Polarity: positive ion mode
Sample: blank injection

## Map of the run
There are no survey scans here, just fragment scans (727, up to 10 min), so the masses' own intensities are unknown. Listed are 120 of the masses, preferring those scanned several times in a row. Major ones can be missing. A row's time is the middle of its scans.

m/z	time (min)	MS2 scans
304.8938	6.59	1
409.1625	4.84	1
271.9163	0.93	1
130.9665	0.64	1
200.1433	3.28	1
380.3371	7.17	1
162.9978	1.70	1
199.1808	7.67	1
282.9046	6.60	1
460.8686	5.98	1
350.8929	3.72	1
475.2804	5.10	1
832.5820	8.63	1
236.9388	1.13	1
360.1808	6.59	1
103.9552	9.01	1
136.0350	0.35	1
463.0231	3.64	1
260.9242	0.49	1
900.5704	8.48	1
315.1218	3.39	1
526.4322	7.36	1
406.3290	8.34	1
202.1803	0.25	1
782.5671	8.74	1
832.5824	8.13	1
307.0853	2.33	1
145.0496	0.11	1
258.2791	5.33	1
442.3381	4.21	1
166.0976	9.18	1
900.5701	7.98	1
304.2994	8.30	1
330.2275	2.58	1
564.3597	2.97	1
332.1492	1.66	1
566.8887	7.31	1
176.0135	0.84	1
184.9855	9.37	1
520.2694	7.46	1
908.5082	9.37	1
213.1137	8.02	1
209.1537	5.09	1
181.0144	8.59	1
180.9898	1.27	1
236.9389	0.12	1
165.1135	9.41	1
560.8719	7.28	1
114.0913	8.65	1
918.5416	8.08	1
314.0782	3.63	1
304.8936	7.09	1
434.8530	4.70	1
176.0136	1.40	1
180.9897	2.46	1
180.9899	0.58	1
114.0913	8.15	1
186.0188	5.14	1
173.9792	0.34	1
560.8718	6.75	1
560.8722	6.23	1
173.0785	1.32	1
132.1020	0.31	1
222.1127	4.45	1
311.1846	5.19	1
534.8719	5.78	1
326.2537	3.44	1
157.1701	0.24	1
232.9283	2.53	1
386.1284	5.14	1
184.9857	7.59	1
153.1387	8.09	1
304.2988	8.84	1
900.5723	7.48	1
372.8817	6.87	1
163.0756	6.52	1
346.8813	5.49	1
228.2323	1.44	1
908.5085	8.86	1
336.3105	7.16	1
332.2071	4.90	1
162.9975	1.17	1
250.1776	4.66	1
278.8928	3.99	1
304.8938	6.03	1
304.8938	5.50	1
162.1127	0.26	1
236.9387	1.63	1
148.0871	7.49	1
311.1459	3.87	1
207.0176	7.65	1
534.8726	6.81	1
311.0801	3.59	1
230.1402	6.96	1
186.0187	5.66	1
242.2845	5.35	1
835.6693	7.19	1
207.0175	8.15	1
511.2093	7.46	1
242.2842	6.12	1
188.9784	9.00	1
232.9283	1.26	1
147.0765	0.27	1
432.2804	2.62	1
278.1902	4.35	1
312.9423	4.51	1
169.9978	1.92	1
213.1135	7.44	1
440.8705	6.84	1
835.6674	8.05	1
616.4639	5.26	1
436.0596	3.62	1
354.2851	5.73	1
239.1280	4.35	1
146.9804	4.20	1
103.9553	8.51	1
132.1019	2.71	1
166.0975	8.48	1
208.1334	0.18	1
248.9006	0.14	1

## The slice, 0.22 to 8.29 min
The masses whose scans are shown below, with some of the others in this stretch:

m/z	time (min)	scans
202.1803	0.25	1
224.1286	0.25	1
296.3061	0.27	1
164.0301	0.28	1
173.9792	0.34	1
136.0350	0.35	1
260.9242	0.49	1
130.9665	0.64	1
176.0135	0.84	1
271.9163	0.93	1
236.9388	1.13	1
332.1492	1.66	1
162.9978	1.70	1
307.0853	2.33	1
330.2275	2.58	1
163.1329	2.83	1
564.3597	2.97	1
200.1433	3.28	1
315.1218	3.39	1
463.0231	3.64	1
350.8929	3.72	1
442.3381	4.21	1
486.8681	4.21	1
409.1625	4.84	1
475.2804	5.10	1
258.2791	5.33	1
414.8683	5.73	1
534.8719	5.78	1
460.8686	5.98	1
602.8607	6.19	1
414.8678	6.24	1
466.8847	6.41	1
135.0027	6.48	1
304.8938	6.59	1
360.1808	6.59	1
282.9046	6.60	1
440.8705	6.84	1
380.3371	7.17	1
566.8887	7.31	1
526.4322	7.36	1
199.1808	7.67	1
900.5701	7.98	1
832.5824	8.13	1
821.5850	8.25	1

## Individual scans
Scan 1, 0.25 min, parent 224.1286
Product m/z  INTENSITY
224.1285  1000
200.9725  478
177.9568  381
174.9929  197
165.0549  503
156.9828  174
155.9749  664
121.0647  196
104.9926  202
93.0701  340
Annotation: Ion formula probably C12H18NO3+.

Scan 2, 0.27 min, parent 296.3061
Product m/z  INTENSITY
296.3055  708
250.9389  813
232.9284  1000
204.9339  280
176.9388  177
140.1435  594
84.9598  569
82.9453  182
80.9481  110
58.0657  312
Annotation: No annotation.

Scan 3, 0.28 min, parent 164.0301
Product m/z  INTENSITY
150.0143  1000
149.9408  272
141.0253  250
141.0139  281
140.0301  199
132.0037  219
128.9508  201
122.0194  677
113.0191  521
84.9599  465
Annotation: Mass differences fit CH4O to 132.0037, C2H2O to 122.0194.

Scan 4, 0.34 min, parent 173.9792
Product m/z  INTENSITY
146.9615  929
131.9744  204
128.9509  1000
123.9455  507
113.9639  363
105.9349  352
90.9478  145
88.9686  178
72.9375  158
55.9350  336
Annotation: Reads as inorganic or metal-containing ion.

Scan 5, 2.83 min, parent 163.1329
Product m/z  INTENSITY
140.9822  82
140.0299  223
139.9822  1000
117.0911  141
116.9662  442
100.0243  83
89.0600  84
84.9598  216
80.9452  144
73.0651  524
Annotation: Ion formula C8H19O3+; adduct and structure open. Much of the strong signal is not assigned to this ion.

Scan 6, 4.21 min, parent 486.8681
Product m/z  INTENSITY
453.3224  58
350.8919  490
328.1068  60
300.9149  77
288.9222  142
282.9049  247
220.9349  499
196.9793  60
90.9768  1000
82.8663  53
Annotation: Reads as inorganic or metal-containing ion.

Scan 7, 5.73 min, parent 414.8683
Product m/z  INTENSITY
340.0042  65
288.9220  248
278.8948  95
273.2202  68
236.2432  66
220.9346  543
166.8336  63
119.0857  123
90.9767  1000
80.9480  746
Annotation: Reads as inorganic or metal-containing ion.

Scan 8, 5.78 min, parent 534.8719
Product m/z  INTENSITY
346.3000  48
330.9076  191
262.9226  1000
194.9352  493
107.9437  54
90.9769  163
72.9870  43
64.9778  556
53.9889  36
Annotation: Reads as inorganic or metal-containing ion.

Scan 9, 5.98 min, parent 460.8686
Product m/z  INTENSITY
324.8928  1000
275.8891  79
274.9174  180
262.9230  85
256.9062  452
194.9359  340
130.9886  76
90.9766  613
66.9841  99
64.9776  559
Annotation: Reads as inorganic or metal-containing ion.

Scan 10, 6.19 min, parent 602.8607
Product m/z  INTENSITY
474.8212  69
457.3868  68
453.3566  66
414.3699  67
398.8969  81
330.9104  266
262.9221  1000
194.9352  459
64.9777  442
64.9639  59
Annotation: Reads as inorganic or metal-containing ion.

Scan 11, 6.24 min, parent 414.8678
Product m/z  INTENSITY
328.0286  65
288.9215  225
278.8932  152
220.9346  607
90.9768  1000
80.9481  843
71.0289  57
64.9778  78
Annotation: Reads as inorganic or metal-containing ion.

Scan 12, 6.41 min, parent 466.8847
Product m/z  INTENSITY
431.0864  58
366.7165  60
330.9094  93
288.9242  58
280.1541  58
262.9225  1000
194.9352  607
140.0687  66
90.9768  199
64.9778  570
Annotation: Reads as inorganic or metal-containing ion.

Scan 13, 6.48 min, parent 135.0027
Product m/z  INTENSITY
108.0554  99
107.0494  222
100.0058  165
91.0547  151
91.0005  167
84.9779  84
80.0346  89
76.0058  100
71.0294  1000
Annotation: No annotation.

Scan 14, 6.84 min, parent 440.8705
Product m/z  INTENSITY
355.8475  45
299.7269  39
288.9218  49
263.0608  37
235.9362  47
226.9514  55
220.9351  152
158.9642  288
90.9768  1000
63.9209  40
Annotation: Reads as inorganic or metal-containing ion.

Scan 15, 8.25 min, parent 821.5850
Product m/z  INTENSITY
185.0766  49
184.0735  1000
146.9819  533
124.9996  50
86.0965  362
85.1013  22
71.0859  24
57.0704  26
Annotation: Ion formula probably C46H82N2O8P+. This ion alone may not settle the call.
Peak assignments: 86.0965 C5H12N+; 124.9996 C2H6O4P+; 184.0735 C5H15NO4P+

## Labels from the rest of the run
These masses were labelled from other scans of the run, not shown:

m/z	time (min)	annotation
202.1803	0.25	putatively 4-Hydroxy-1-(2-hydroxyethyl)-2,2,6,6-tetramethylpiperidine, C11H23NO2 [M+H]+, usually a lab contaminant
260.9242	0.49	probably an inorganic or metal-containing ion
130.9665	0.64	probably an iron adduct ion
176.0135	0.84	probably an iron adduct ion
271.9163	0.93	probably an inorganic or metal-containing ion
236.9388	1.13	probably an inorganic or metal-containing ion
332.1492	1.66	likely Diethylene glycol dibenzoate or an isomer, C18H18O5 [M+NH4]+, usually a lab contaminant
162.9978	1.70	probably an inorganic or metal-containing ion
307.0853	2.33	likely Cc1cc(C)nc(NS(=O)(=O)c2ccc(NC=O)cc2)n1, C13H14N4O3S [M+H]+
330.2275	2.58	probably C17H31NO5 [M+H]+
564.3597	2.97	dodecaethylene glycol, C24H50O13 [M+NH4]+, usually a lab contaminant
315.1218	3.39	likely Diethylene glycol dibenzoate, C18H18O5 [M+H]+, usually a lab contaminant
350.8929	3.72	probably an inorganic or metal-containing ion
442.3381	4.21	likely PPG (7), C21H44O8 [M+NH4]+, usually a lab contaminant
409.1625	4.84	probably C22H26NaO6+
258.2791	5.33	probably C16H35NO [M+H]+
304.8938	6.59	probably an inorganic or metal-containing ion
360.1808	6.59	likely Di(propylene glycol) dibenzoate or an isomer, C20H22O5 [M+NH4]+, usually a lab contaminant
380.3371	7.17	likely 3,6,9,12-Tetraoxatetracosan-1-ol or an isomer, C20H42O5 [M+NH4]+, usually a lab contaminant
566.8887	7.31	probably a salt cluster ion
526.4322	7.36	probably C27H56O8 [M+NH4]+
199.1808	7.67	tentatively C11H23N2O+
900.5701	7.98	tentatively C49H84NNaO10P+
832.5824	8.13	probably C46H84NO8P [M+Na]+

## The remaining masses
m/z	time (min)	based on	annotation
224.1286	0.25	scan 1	tentatively C12H18NO3+
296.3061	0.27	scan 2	no label
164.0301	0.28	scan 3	no label
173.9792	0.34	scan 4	probably an inorganic or metal-containing ion
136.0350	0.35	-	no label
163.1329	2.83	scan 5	probably C8H19O3+ (the spectrum may be mixed)
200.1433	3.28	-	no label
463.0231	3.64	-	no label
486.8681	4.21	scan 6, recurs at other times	probably an inorganic or metal-containing ion (perhaps background, or a peak's tail)
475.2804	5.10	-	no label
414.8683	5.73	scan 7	probably an inorganic or metal-containing ion
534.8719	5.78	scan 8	probably an inorganic or metal-containing ion
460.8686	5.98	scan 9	probably an inorganic or metal-containing ion
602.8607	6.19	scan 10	probably an inorganic or metal-containing ion
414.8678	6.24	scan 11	probably an inorganic or metal-containing ion
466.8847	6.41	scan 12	probably an inorganic or metal-containing ion
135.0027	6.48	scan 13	no label
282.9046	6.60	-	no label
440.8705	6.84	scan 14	probably an inorganic or metal-containing ion
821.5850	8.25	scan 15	tentatively C46H82N2O8P+